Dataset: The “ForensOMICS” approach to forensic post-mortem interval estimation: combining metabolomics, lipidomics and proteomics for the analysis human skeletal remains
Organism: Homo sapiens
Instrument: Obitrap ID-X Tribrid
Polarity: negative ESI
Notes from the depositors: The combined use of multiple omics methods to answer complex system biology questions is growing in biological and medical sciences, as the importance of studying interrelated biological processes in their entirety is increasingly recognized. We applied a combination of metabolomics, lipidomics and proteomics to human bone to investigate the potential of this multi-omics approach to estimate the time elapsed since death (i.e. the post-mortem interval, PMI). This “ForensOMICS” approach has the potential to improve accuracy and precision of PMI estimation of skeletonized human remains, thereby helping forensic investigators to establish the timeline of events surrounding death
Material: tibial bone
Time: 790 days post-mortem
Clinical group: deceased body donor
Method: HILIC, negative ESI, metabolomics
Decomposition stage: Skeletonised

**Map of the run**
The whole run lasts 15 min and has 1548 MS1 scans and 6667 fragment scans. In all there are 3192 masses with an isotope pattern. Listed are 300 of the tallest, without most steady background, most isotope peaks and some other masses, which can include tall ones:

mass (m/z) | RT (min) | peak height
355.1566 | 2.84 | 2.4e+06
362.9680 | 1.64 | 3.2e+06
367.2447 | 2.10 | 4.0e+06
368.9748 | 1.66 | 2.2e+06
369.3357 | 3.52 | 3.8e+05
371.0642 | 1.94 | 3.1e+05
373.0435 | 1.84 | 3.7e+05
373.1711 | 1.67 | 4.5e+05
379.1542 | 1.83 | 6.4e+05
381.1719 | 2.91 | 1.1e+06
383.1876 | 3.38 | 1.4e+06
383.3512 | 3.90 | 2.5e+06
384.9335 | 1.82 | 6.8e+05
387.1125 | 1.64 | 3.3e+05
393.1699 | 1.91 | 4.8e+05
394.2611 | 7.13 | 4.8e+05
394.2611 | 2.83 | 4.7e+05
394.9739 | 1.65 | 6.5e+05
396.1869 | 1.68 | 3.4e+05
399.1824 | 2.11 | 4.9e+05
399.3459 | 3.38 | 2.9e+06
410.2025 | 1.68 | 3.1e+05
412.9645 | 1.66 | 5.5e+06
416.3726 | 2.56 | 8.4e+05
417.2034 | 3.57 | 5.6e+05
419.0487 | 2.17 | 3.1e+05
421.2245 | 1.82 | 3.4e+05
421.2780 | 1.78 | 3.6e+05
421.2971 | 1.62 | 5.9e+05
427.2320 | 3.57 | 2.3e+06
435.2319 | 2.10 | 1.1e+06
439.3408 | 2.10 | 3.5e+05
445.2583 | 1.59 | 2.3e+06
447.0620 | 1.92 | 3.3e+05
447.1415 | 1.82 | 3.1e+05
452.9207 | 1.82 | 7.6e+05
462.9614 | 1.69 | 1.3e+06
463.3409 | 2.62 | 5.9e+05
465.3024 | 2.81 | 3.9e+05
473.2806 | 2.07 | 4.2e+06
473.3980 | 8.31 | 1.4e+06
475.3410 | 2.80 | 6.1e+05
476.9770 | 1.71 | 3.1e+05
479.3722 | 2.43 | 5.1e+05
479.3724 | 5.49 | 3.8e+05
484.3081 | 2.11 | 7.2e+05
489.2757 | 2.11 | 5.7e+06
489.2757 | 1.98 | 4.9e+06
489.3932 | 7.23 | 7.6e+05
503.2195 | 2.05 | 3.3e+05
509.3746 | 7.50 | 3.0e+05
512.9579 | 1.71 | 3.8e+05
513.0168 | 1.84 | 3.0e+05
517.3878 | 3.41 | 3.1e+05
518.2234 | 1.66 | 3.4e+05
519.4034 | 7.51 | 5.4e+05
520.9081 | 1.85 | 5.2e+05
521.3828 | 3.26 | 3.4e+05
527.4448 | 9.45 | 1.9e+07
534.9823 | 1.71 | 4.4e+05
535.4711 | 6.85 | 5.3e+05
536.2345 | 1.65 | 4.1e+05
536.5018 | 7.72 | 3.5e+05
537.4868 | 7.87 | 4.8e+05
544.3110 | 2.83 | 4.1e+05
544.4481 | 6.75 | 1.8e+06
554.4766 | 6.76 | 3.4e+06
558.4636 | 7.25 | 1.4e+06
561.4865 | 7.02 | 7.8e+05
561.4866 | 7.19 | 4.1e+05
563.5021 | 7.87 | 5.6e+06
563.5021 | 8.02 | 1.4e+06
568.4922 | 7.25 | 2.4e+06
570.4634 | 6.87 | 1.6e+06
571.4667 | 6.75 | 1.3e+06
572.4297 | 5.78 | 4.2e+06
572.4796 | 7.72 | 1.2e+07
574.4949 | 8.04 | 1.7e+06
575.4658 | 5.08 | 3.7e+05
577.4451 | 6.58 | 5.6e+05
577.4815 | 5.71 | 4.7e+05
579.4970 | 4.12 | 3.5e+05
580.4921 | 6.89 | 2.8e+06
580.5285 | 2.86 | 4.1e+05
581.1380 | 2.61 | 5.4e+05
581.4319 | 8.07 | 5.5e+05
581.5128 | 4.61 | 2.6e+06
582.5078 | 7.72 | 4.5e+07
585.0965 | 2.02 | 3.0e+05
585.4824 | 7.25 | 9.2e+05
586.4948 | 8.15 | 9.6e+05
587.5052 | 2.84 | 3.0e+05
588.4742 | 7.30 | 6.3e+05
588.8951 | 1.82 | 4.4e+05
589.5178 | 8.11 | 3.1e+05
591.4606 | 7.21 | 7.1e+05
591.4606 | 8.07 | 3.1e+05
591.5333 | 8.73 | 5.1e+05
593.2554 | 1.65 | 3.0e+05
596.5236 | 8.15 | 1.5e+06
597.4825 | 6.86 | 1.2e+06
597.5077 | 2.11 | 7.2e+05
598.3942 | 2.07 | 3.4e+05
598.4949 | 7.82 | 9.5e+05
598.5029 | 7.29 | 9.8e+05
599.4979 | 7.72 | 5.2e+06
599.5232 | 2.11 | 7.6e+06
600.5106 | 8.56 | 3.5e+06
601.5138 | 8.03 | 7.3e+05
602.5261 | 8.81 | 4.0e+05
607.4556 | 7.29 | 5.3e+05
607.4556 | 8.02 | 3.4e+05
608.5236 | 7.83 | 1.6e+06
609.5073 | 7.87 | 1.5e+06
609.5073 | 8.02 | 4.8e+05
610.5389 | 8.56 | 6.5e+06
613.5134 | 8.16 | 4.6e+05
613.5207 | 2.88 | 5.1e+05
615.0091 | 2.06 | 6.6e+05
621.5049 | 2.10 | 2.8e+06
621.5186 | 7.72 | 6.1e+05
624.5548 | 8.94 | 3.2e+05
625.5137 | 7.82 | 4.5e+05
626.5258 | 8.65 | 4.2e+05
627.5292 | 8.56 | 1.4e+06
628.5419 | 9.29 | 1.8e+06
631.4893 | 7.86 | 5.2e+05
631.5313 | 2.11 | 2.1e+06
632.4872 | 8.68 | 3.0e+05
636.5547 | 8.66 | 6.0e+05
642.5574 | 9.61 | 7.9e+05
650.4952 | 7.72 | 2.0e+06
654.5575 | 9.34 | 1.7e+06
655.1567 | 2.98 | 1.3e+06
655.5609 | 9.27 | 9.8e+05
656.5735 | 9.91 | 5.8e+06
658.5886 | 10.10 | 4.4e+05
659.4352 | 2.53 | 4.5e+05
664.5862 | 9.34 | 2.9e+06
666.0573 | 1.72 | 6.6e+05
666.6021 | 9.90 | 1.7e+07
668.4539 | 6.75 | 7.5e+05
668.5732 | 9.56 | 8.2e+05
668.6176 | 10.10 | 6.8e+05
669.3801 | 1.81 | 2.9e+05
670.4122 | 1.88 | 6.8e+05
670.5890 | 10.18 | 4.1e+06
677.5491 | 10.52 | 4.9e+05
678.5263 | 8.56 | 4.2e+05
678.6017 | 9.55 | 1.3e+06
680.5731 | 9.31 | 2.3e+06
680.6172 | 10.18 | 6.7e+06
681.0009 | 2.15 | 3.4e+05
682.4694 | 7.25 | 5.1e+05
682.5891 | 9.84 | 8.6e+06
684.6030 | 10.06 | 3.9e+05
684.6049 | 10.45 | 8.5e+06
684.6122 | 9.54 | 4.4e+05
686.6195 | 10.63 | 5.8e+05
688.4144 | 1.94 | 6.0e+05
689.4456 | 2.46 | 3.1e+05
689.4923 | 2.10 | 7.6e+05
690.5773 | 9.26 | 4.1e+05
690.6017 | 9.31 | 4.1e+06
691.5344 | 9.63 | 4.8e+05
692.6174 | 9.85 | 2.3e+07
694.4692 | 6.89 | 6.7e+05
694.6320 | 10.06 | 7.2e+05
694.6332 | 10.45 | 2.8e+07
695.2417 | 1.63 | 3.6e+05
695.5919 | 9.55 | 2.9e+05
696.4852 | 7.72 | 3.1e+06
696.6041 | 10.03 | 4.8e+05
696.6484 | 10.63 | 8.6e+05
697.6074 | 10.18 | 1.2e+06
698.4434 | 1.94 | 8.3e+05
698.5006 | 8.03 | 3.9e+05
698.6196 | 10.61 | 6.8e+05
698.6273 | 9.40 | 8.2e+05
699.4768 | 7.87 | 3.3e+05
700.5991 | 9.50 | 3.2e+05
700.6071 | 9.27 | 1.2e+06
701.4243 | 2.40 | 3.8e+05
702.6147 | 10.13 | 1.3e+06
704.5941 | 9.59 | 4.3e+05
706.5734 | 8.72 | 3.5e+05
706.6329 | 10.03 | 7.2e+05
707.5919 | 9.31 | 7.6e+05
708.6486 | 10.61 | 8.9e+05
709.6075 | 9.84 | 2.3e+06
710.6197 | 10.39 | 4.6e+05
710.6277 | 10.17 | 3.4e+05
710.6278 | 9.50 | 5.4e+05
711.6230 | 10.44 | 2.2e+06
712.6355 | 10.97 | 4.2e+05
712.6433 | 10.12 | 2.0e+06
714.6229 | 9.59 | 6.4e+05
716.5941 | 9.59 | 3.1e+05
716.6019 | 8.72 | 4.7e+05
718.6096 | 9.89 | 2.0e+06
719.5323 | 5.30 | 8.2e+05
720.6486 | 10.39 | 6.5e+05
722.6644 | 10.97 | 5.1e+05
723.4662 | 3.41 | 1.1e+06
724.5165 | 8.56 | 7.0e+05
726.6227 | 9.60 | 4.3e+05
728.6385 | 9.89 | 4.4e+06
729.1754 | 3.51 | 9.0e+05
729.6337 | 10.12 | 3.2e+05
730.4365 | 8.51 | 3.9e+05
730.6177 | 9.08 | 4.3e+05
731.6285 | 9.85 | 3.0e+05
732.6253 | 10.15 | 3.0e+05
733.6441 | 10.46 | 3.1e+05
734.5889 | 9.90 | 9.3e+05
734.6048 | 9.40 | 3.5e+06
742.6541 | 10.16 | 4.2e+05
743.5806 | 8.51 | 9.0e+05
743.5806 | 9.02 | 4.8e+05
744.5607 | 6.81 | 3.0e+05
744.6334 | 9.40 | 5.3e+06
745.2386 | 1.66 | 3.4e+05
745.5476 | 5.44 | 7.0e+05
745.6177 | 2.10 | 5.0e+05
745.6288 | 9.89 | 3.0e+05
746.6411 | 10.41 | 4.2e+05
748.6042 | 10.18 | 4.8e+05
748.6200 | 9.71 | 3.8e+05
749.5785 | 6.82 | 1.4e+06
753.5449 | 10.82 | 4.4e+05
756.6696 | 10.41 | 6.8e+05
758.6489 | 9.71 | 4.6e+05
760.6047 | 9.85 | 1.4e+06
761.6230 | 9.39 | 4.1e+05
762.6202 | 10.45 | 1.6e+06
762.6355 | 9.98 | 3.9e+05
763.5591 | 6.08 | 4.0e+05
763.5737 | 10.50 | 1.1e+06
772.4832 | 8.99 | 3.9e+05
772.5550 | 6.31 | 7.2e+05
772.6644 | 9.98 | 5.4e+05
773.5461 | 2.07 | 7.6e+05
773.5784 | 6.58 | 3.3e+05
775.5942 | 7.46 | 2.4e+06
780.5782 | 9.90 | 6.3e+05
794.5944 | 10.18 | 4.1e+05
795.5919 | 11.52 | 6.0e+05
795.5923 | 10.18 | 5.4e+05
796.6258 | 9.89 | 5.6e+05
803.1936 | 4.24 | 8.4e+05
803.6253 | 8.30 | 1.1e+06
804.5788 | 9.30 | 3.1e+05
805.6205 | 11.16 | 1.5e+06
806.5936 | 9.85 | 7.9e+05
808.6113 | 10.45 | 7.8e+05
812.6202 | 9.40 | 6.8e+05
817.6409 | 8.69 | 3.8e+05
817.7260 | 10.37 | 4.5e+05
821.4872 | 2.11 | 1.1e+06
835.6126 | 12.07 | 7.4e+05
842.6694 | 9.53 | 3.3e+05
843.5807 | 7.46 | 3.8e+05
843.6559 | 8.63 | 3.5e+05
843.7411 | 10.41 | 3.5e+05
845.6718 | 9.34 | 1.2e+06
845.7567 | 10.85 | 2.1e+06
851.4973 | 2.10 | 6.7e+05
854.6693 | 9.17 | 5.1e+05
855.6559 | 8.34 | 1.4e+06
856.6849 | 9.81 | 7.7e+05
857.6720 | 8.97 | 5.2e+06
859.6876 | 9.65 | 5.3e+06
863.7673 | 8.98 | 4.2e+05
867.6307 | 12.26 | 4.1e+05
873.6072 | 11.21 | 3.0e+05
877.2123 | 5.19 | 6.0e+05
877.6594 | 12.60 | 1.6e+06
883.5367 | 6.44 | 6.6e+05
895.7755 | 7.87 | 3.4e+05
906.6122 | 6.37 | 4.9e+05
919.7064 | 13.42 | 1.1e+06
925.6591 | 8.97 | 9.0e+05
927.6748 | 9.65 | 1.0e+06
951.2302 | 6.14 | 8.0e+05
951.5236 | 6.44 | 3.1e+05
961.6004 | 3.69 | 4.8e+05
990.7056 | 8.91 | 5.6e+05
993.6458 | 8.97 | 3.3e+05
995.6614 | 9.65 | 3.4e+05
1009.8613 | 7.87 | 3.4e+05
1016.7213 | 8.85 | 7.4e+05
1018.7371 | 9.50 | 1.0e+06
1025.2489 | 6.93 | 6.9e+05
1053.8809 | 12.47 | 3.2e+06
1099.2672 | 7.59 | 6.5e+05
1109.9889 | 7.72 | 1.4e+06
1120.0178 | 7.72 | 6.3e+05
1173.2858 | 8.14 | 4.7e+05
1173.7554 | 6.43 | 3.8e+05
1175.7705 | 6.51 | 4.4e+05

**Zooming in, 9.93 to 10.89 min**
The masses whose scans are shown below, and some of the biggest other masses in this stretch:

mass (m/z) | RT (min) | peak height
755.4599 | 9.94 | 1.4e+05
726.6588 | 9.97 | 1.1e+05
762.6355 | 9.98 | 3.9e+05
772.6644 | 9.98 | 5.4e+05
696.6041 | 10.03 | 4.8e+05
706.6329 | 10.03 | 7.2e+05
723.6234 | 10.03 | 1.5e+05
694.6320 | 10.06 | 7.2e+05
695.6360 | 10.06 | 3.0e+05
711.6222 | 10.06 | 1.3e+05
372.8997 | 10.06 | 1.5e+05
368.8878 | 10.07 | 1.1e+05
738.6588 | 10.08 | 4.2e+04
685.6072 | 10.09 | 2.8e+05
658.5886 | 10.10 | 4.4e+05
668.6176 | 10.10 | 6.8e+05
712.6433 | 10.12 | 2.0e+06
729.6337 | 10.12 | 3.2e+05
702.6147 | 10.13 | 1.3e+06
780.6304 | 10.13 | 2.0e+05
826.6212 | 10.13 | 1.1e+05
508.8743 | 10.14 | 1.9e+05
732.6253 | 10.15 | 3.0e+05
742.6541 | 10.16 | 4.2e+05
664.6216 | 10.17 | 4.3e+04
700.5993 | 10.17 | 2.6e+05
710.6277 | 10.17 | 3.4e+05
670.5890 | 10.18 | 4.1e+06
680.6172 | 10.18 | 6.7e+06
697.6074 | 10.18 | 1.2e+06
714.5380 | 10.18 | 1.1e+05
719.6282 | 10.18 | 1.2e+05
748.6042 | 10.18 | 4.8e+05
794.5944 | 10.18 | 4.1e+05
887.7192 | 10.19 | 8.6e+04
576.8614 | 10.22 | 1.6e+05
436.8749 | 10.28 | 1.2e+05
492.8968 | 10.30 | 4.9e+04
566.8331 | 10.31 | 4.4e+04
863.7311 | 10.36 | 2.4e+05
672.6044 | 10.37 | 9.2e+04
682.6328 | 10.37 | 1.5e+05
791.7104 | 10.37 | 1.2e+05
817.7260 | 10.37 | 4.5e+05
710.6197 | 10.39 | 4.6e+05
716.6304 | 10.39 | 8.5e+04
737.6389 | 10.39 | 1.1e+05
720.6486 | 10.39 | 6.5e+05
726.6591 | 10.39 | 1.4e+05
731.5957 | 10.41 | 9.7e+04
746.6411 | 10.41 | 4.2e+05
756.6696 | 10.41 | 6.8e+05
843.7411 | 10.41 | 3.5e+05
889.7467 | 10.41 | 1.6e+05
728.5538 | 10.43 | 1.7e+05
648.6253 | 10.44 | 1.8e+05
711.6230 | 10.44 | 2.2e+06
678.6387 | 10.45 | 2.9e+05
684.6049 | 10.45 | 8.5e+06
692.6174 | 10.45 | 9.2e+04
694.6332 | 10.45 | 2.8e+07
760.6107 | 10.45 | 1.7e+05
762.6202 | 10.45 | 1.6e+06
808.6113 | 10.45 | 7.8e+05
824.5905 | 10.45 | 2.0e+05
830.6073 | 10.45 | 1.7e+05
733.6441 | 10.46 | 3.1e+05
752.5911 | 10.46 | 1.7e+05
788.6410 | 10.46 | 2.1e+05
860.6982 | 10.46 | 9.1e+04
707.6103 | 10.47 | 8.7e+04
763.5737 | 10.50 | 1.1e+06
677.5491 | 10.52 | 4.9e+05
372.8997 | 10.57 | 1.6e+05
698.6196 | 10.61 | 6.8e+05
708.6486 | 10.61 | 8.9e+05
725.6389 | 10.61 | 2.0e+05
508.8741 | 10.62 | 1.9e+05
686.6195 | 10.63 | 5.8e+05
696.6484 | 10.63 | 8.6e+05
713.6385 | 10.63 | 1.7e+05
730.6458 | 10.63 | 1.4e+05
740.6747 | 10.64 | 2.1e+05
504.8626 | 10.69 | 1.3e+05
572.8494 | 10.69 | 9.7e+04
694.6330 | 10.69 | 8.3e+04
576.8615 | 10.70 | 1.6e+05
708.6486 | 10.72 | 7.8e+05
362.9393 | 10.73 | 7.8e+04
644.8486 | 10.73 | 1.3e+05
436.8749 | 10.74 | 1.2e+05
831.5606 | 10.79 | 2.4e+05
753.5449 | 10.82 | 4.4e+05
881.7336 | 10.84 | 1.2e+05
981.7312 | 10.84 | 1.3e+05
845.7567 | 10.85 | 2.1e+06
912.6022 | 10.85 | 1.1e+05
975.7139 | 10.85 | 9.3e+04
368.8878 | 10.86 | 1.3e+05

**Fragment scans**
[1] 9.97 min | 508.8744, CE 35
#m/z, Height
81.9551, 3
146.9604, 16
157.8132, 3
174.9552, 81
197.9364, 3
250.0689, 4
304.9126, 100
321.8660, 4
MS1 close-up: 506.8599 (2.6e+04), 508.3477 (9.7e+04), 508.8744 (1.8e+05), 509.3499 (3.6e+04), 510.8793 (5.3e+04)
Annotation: Likely inorganic or metal-containing ion. Estimated probability 0.80.

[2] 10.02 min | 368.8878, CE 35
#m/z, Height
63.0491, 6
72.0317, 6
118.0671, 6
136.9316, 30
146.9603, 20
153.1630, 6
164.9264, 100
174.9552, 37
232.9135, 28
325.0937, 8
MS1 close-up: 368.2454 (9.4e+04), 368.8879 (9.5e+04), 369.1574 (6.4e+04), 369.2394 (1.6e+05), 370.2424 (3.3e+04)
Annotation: Likely inorganic or metal-containing ion. Estimated probability 0.80. The spectrum may be mixed.

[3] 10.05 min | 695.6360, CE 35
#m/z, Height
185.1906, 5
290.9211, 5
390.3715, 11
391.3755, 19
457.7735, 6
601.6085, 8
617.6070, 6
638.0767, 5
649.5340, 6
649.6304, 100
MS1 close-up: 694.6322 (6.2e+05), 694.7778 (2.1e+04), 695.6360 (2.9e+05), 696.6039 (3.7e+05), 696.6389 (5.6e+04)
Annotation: Ion formula C43H84NO5-; adduct and structure open. The selected precursor is its M+1 isotope peak. Estimated probability 0.93.

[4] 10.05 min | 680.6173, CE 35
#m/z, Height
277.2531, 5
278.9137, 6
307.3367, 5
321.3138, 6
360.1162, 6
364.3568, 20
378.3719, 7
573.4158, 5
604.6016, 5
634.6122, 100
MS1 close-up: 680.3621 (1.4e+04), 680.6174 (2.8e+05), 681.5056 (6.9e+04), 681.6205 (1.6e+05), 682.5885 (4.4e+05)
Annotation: Ion formula C42H82NO5-; adduct and structure open. Estimated probability 1.00.
Assigned peaks: 634.6122 C41H80NO3- loss of CH2O2 | 604.6016 C40H78NO2- loss of C2H4O3 | 378.3719 C25H48NO- | 364.3568 C24H46NO- | 321.3138 C22H41O- | 307.3367 C22H43- | 277.2531 C19H33O-

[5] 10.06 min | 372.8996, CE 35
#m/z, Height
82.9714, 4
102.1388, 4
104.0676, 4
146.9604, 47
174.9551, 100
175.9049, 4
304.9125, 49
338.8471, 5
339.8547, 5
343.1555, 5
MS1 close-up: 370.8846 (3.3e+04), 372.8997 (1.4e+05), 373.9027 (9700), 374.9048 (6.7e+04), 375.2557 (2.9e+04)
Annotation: Likely inorganic or metal-containing ion. Estimated probability 0.80.

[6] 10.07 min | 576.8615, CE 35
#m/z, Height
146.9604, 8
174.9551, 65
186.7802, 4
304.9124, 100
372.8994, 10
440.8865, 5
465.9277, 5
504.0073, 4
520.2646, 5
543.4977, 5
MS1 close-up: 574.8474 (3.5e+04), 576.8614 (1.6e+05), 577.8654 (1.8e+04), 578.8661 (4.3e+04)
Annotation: Likely inorganic or metal-containing ion. Estimated probability 0.80.

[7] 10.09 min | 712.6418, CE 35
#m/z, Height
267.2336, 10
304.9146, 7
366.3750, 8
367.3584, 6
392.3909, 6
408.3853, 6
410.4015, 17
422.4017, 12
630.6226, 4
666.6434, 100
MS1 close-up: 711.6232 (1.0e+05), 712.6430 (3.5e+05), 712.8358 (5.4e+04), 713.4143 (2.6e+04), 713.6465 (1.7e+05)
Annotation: C43H86NO6-; most likely C42H85NO4 as [M+HCOO]-. No structure assigned. Estimated probability 0.94.
Assigned peaks: 666.6434 C42H84NO4- loss of CH2O2 | 630.6226 C42H80NO2- | 422.4017 C27H52NO2- | 410.4015 C26H52NO2- | 408.3853 C26H50NO2- | 392.3909 C26H50NO- | 367.3584 C24H47O2- | 366.3750 C24H48NO- | 267.2336 C17H31O2-

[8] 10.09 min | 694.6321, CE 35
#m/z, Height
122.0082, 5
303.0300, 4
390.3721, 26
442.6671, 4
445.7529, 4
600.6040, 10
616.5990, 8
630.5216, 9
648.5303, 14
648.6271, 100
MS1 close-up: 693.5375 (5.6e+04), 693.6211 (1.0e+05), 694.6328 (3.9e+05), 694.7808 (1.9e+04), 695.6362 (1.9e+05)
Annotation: Ion formula C43H84NO5-; adduct and structure open. Estimated probability 0.99. Class: Sphingolipids.
Assigned peaks: 648.6271 C42H82NO3- loss of CH2O2 | 616.5990 C41H78NO2- loss of C2H6O3 | 600.6040 C41H78NO- loss of C2H6O4 | 390.3721 C26H48NO- | 122.0082 C2H4NO5-

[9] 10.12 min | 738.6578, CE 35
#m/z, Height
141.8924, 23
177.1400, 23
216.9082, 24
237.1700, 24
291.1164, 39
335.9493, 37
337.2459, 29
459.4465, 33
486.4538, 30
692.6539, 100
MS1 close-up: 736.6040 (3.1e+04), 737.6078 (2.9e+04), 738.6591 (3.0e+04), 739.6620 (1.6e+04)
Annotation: Ion formula probably C45H88NO6-.

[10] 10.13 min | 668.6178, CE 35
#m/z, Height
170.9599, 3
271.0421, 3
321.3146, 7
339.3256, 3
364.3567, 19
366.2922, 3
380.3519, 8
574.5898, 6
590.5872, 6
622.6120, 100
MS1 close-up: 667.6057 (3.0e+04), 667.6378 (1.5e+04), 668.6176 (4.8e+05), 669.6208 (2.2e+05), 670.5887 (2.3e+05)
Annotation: Ion formula C41H82NO5-; adduct and structure open. Estimated probability 1.00. Class: Sphingolipids.
Assigned peaks: 622.6120 C40H80NO3- loss of CH2O2 | 590.5872 C39H76NO2- loss of C2H6O3 | 574.5898 C39H76NO- loss of C2H6O4 | 380.3519 C24H46NO2- | 364.3567 C24H46NO- | 321.3146 C22H41O-

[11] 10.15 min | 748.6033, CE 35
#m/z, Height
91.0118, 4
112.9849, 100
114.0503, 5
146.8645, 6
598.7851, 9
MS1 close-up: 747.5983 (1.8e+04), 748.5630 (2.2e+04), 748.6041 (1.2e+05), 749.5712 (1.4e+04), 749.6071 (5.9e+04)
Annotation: Elutes with scan 4, and the two masses fit one molecule, C41H81NO3, as [M+HCOO]- there and [M+HCOO+HCOONa]- here. So this ion is probably C43H83NNaO7-.
Assigned peaks: 112.9849 C2H2NaO4-

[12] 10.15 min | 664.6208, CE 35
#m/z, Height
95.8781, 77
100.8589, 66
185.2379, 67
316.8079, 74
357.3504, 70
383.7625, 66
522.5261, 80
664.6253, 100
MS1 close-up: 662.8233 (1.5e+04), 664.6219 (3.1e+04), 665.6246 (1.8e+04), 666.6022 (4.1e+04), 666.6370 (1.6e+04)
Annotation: Likely inorganic or metal-containing ion. Estimated probability 0.65.

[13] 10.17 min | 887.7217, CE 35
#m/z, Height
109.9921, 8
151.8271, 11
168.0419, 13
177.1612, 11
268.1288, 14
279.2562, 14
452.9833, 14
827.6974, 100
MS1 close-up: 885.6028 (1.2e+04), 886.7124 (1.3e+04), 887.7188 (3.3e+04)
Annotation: Fragments are those of a sphingomyelin. Mass fits SM 44:1;O2, C49H99N2O6P, as [M+HCOO]-. Sum composition; the individual chains are not resolved.
Assigned peaks: 827.6974 C48H96N2O6P- loss of C2H4O2 | 268.1288 C10H23NO5P- | 177.1612 C8H21N2O2- | 168.0419 C4H11NO4P-

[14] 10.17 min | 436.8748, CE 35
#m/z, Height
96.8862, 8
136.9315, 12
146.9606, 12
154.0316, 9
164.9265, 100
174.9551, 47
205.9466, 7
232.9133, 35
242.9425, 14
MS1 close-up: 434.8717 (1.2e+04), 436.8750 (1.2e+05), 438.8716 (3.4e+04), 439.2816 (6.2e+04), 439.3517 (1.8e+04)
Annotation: Likely inorganic or metal-containing ion. Estimated probability 0.80.

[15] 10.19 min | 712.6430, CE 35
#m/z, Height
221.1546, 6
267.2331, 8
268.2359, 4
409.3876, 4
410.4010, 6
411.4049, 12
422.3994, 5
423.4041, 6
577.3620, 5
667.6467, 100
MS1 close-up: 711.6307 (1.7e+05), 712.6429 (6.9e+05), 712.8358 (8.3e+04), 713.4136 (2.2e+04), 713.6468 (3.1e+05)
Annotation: [M+HCOO]- of Cer 42:0;O3, C42H85NO4. Estimated probability 0.92.
Assigned peaks: 422.3994 C27H52NO2- | 410.4010 C26H52NO2- | 267.2331 C17H31O2- | 221.1546 C14H21O2-

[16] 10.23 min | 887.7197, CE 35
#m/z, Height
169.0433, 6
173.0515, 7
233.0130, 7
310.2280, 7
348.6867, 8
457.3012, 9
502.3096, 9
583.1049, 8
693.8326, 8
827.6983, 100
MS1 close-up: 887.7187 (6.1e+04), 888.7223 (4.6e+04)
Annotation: Tentatively the lipid PE-Cer 46:1;O2 (C48H97N2O6P, [M+CH3COO]-). A better scan would help confirm this. Estimated probability 0.69.
Assigned peaks: 827.6983 C48H96N2O6P- loss of C2H4O2

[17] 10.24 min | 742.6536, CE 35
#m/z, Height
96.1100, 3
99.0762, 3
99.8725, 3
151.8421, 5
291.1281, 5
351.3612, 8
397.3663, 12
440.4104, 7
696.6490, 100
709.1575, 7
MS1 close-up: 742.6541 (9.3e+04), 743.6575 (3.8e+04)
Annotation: Ion formula C44H88NO7-; adduct and structure open. Estimated probability 1.00. Class: Sphingolipids.
Assigned peaks: 696.6490 C43H86NO5- loss of CH2O2 | 440.4104 C27H54NO3- | 397.3663 C25H49O3- | 351.3612 C24H47O-

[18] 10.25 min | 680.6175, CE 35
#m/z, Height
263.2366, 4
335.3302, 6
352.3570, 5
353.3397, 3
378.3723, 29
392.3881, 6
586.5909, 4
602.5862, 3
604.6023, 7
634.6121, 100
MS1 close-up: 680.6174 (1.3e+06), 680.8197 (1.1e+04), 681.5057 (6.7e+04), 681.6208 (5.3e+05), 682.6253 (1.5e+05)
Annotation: Ion formula C42H82NO5-; adduct and structure open. Estimated probability 1.00. Class: Sphingolipids.
Assigned peaks: 634.6121 C41H80NO3- loss of CH2O2 | 604.6023 C40H78NO2- loss of C2H4O3 | 392.3881 C26H50NO- | 378.3723 C25H48NO- | 352.3570 C23H46NO- | 335.3302 C23H43O-

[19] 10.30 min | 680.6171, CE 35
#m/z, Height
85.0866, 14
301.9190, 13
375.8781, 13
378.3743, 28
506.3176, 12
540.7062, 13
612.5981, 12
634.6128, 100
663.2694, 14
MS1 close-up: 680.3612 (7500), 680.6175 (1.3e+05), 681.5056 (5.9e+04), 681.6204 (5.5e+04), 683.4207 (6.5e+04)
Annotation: Ion formula C42H82NO5-; adduct and structure open. Estimated probability 0.93.
Assigned peaks: 634.6128 C41H80NO3- loss of CH2O2 | 378.3743 C25H48NO-

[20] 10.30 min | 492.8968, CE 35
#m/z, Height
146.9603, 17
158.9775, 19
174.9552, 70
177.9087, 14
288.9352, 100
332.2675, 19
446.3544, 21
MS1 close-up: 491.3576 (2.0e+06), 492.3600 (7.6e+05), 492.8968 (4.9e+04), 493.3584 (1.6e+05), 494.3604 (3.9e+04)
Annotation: Likely inorganic or metal-containing ion. Estimated probability 0.80. The spectrum may be mixed.

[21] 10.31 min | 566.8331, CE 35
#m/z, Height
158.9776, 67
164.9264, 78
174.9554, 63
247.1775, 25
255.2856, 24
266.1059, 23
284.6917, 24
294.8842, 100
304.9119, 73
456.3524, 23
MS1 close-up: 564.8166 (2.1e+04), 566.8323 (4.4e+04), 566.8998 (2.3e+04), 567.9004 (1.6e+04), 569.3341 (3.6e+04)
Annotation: Likely inorganic or metal-containing ion. Estimated probability 0.80.

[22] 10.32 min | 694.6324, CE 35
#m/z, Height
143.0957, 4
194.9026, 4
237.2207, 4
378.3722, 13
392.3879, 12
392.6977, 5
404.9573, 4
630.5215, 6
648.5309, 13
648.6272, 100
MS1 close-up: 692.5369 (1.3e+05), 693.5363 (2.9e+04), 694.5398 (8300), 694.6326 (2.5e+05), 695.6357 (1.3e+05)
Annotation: Ion formula C43H84NO5-; adduct and structure open. Estimated probability 1.00.
Assigned peaks: 648.6272 C42H82NO3- loss of CH2O2 | 392.3879 C26H50NO- | 378.3722 C25H48NO- | 237.2207 C16H29O-

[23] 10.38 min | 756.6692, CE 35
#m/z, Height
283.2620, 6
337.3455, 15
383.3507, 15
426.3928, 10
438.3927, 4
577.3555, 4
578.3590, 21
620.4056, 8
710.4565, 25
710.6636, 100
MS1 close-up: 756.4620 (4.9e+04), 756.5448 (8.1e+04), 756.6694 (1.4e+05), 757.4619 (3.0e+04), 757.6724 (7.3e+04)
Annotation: Ion formula C45H90NO7-; adduct and structure open. Estimated probability 1.00.
Assigned peaks: 710.6636 C44H88NO5- loss of CH2O2 | 438.3927 C27H52NO3- | 426.3928 C26H52NO3- | 383.3507 C24H47O3- | 337.3455 C23H45O- | 283.2620 C18H35O2-

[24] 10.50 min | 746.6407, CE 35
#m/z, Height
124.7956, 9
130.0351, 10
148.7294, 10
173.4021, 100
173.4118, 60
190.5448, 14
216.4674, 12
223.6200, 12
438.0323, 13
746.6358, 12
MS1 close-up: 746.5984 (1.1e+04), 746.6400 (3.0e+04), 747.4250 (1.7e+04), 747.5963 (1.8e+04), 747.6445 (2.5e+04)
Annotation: Ion formula C44H89ClNO5-; adduct and structure open. A better scan would help confirm this. Much of the strong signal is not assigned to this ion.

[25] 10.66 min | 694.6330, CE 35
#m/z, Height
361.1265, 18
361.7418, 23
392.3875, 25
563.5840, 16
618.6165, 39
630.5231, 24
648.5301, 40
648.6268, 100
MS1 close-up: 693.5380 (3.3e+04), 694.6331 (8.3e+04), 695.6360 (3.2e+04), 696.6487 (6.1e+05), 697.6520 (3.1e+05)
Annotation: Ion formula C43H84NO5-; adduct and structure open. A better scan would help confirm this. Estimated probability 0.97.
Assigned peaks: 648.6268 C42H82NO3- loss of CH2O2 | 618.6165 C41H80NO2- loss of C2H4O3 | 392.3875 C26H50NO-

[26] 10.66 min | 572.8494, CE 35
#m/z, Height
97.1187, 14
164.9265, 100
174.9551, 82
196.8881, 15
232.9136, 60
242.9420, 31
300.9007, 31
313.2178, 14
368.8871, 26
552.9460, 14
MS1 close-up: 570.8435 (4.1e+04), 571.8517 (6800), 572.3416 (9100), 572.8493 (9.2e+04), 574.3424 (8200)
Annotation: Likely inorganic or metal-containing ion. Estimated probability 0.80.

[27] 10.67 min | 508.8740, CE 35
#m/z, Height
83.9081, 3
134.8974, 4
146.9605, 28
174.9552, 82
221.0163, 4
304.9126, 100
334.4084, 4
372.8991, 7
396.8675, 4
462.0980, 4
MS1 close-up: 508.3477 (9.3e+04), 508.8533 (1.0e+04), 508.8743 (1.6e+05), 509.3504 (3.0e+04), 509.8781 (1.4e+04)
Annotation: Likely inorganic or metal-containing ion. Estimated probability 0.80.

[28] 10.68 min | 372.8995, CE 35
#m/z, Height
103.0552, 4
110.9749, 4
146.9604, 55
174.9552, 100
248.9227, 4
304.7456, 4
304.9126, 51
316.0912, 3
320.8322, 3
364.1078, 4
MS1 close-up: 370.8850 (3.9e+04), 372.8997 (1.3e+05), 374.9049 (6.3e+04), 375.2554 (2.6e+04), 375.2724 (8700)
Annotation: Likely inorganic or metal-containing ion. Estimated probability 0.80.

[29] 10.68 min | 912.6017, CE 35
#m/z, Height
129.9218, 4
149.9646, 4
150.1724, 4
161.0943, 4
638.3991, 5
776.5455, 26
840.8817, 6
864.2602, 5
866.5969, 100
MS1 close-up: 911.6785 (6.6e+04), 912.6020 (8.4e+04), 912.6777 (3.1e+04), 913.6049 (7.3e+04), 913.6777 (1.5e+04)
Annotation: Ion formula probably C49H87NO12P-. This ion alone may not settle the call.

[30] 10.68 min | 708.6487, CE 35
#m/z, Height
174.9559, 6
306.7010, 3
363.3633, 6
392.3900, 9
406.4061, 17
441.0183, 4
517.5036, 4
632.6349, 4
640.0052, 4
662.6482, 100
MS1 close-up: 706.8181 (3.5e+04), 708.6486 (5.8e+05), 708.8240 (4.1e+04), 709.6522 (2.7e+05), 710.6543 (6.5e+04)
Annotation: Tentatively the lipid Cer 43:1;O2 (C43H85NO3, [M+HCOO]-). Estimated probability 0.64.
Assigned peaks: 662.6482 C43H84NO3- loss of CH2O2 | 632.6349 C42H82NO2- loss of C2H4O3 | 406.4061 C27H52NO- | 392.3900 C26H50NO- | 363.3633 C25H47O-

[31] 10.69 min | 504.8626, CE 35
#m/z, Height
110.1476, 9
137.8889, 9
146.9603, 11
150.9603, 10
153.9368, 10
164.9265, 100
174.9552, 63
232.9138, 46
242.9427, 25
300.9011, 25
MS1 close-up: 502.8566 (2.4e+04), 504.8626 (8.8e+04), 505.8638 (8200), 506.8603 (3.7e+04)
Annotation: Likely inorganic or metal-containing ion. Estimated probability 0.80.

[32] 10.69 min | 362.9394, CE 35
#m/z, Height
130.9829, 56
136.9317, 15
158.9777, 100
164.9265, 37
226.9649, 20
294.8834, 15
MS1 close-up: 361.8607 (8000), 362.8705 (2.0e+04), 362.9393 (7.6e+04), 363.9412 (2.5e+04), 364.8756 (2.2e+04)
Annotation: Likely inorganic or metal-containing ion. Estimated probability 0.80.

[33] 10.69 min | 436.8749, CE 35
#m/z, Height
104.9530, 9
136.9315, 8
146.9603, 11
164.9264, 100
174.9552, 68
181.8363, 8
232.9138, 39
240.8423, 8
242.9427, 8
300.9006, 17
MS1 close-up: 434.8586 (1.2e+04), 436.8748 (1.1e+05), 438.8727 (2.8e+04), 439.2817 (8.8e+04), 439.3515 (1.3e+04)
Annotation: Likely inorganic or metal-containing ion. Estimated probability 0.80.

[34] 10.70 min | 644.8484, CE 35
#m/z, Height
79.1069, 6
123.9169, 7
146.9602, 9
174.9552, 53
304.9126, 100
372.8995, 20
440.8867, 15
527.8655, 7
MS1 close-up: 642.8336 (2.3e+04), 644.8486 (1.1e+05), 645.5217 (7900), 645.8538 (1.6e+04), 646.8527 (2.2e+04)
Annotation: Likely inorganic or metal-containing ion. Estimated probability 0.80.

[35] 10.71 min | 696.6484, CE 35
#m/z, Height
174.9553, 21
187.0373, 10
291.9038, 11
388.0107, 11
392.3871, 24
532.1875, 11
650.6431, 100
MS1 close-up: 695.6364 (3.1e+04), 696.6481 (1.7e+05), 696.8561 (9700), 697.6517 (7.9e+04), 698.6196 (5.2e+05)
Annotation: Ion formula probably C43H86NO5-. Estimated probability 0.77. Class: Sphingolipids. A better scan would help confirm this.
Assigned peaks: 650.6431 C42H84NO3- loss of CH2O2 | 392.3871 C26H50NO-

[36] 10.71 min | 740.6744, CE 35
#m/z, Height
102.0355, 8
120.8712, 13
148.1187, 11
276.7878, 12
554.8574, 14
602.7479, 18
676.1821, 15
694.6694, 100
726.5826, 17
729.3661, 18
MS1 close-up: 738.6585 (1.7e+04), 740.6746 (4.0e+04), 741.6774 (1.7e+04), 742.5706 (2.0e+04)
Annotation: Ion formula probably C45H90NO6-.

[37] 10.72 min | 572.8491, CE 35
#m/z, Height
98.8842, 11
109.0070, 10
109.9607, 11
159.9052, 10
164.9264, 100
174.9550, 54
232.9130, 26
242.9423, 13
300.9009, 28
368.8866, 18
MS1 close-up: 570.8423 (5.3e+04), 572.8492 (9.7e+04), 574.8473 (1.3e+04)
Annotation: Likely inorganic or metal-containing ion. Estimated probability 0.80.

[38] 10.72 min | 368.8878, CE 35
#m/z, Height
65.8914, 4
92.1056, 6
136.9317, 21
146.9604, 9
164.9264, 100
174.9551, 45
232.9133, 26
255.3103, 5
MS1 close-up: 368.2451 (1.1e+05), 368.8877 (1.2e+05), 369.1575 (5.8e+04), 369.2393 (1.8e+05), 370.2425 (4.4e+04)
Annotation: Likely inorganic or metal-containing ion. Estimated probability 0.80. The spectrum may be mixed.

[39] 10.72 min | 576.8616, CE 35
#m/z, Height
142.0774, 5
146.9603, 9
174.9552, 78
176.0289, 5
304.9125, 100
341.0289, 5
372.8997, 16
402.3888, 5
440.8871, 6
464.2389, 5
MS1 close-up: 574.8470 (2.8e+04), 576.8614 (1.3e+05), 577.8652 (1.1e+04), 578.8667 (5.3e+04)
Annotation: Likely inorganic or metal-containing ion. Estimated probability 0.80.

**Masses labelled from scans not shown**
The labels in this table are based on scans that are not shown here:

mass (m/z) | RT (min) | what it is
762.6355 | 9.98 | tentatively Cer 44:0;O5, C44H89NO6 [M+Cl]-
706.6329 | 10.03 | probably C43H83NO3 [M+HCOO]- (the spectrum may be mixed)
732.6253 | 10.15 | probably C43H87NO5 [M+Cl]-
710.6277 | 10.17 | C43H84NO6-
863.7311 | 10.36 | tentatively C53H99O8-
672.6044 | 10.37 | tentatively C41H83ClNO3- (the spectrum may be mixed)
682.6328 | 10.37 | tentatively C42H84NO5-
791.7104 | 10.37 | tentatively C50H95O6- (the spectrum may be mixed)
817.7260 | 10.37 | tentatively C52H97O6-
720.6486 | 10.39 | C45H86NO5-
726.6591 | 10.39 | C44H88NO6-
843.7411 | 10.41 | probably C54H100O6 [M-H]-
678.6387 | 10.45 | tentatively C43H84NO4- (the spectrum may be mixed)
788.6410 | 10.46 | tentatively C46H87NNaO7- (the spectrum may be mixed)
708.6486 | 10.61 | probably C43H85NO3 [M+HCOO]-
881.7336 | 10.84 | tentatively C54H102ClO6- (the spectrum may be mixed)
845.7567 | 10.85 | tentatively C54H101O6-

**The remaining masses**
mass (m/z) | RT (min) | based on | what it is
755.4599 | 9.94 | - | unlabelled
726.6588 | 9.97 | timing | probably [M-H]- of the molecule that gives 762.6355 (tentatively Cer 44:0;O5)
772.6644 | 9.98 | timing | probably [M+HCOO]- of the molecule that gives 762.6355 (tentatively Cer 44:0;O5)
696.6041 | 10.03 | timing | probably [M+Cl]- of the molecule that gives 706.6329 (C43H83NO3)
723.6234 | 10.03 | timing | probably [M+NO3]- of the molecule that gives 706.6329 (C43H83NO3)
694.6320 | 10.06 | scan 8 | C43H84NO5-
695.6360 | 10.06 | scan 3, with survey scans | probably an isotope peak of 694.6320
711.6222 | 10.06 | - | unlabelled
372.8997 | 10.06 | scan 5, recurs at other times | probably an inorganic or metal-containing ion (perhaps background, or a peak's tail)
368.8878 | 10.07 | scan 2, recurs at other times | probably an inorganic or metal-containing ion (perhaps background, or a peak's tail)
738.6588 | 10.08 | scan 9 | tentatively C45H88NO6-
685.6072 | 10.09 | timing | probably [M+NO3]- of the molecule that gives 668.6176 (C40H81NO3)
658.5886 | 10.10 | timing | probably [M+Cl]- of the molecule that gives 668.6176 (C40H81NO3)
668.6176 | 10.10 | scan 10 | C41H82NO5-, which with 658.5886 and 685.6072 fits [M+HCOO]- of C40H81NO3
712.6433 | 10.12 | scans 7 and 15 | Cer 42:0;O3, C42H85NO4 [M+HCOO]-
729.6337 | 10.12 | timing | probably [M+NO3]- of the molecule that gives 712.6433 (Cer 42:0;O3)
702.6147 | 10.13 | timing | probably [M+Cl]- of the molecule that gives 712.6433 (Cer 42:0;O3)
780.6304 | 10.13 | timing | probably [M+HCOO+HCOONa]- of the molecule that gives 712.6433 (Cer 42:0;O3)
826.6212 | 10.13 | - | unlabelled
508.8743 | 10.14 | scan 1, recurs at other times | probably an inorganic or metal-containing ion (perhaps background, or a peak's tail)
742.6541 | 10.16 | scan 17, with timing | probably [M+HCOO]- of the molecule that gives 732.6253 (C43H87NO5)
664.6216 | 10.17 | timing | probably [M-H]- of the molecule that gives 710.6277 (C42H83NO4)
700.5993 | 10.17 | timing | probably [M+Cl]- of the molecule that gives 710.6277 (C42H83NO4)
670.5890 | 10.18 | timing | probably [M+Cl]- of the molecule that gives 680.6172 (C41H81NO3)
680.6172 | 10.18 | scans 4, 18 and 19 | C42H82NO5-, which with 670.5890, 697.6074 and 748.6042 fits [M+HCOO]- of C41H81NO3
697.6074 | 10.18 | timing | probably [M+NO3]- of the molecule that gives 680.6172 (C41H81NO3)
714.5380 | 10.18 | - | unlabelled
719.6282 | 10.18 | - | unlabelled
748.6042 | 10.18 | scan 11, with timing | probably [M+HCOO+HCOONa]- of the molecule that gives 680.6172 (C41H81NO3)
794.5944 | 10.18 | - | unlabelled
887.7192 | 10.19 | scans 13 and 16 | SM 44:1;O2, C49H99N2O6P [M+HCOO]-
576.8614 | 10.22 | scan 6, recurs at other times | probably an inorganic or metal-containing ion (perhaps background, or a peak's tail)
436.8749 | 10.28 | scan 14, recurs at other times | probably an inorganic or metal-containing ion (perhaps background, or a peak's tail)
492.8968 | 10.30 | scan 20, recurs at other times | probably an inorganic or metal-containing ion (perhaps background, or a peak's tail)
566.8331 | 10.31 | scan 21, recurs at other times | probably an inorganic or metal-containing ion (perhaps background, or a peak's tail)
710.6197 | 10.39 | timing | probably [M+Cl]- of the molecule that gives 720.6486 (C44H85NO3)
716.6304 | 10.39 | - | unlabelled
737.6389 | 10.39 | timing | probably [M+NO3]- of the molecule that gives 720.6486 (C44H85NO3)
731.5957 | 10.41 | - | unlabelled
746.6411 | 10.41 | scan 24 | probably C44H89ClNO5- (the spectrum may be mixed)
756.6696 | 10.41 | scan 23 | C45H90NO7-
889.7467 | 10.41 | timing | probably [M+HCOO]- of the molecule that gives 843.7411 (C54H100O6)
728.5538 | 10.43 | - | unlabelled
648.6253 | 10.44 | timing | probably [M-H]- of the molecule that gives 694.6332 (C42H83NO3)
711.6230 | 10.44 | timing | probably [M+NO3]- of the molecule that gives 694.6332 (C42H83NO3)
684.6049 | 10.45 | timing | probably [M+Cl]- of the molecule that gives 694.6332 (C42H83NO3)
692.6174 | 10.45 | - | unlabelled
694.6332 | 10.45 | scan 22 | C43H84NO5-, which with 648.6253, 684.6049, 711.6230 and 762.6202 fits [M+HCOO]- of C42H83NO3
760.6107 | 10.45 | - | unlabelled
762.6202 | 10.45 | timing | probably [M+HCOO+HCOONa]- of the molecule that gives 694.6332 (C42H83NO3)
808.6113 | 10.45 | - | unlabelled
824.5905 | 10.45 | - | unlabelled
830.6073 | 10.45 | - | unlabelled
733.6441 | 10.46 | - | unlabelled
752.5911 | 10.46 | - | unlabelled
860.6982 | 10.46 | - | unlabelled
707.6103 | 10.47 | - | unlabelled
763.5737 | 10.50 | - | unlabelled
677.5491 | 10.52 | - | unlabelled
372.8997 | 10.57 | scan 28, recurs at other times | probably an inorganic or metal-containing ion (perhaps background, or a peak's tail)
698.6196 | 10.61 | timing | probably [M+Cl]- of the molecule that gives 708.6486 (C43H85NO3)
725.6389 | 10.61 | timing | probably [M+NO3]- of the molecule that gives 708.6486 (C43H85NO3)
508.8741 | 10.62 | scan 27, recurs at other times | probably an inorganic or metal-containing ion (perhaps background, or a peak's tail)
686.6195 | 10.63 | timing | probably [M+Cl]- of the molecule that gives 696.6484 (tentatively C42H85NO3)
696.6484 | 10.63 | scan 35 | tentatively C43H86NO5-, which with 686.6195 and 713.6385 fits [M+HCOO]- of C42H85NO3
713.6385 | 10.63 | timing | probably [M+NO3]- of the molecule that gives 696.6484 (tentatively C42H85NO3)
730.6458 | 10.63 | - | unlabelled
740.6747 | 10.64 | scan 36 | tentatively C45H90NO6-
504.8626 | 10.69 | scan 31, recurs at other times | probably an inorganic or metal-containing ion (perhaps background, or a peak's tail)
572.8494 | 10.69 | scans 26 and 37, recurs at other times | probably an inorganic or metal-containing ion (perhaps background, or a peak's tail)
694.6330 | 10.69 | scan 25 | probably C43H84NO5-
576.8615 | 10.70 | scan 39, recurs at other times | probably an inorganic or metal-containing ion (perhaps background, or a peak's tail)
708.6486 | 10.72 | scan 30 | tentatively Cer 43:1;O2, C43H85NO3 [M+HCOO]-
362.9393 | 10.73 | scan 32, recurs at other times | probably an inorganic or metal-containing ion (perhaps background, or a peak's tail)
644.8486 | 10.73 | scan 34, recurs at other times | probably an inorganic or metal-containing ion (perhaps background, or a peak's tail)
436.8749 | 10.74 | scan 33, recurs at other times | probably an inorganic or metal-containing ion (perhaps background, or a peak's tail)
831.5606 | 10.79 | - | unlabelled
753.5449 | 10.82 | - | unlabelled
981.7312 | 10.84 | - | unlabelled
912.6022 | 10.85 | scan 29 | tentatively C49H87NO12P-
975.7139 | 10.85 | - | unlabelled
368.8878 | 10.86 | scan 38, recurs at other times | probably an inorganic or metal-containing ion (perhaps background, or a peak's tail)

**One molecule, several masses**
- At 9.98 min, 3 masses probably come from one molecule, tentatively Cer 44:0;O5 (C44H89NO6): 762.6355 [M+Cl]-, 726.6588 [M-H]- and 772.6644 [M+HCOO]-.
- At 10.03 min, 3 masses probably come from one molecule, C43H83NO3: 706.6329 [M+HCOO]-, 696.6041 [M+Cl]- and 723.6234 [M+NO3]-.
- At 10.10 min, 3 masses probably come from one molecule, C40H81NO3: 668.6176 [M+HCOO]-, 658.5886 [M+Cl]- and 685.6072 [M+NO3]-.
- At 10.12 min, 4 masses probably come from one molecule, Cer 42:0;O3 (C42H85NO4): 712.6433 [M+HCOO]-, 702.6147 [M+Cl]-, 729.6337 [M+NO3]- and 780.6304 [M+HCOO+HCOONa]-.
- At 10.15 min, 2 masses probably come from one molecule, C43H87NO5: 732.6253 [M+Cl]- and 742.6541 [M+HCOO]-.
- At 10.17 min, 3 masses probably come from one molecule, C42H83NO4: 710.6277 [M+HCOO]-, 664.6216 [M-H]- and 700.5993 [M+Cl]-.
- At 10.18 min, 4 masses probably come from one molecule, C41H81NO3: 680.6172 [M+HCOO]-, 670.5890 [M+Cl]-, 697.6074 [M+NO3]- and 748.6042 [M+HCOO+HCOONa]-.
- At 10.39 min, 3 masses probably come from one molecule, C44H85NO3: 720.6486 [M+HCOO]-, 710.6197 [M+Cl]- and 737.6389 [M+NO3]-.
- At 10.41 min, 2 masses probably come from one molecule, C54H100O6: 843.7411 [M-H]- and 889.7467 [M+HCOO]-.
- At 10.45 min, 5 masses probably come from one molecule, C42H83NO3: 694.6332 [M+HCOO]-, 648.6253 [M-H]-, 684.6049 [M+Cl]-, 711.6230 [M+NO3]- and 762.6202 [M+HCOO+HCOONa]-.
- At 10.61 min, 3 masses probably come from one molecule, C43H85NO3: 708.6486 [M+HCOO]-, 698.6196 [M+Cl]- and 725.6389 [M+NO3]-.
- At 10.63 min, 3 masses probably come from one molecule, C42H85NO3: 696.6484 [M+HCOO]-, 686.6195 [M+Cl]- and 713.6385 [M+NO3]-.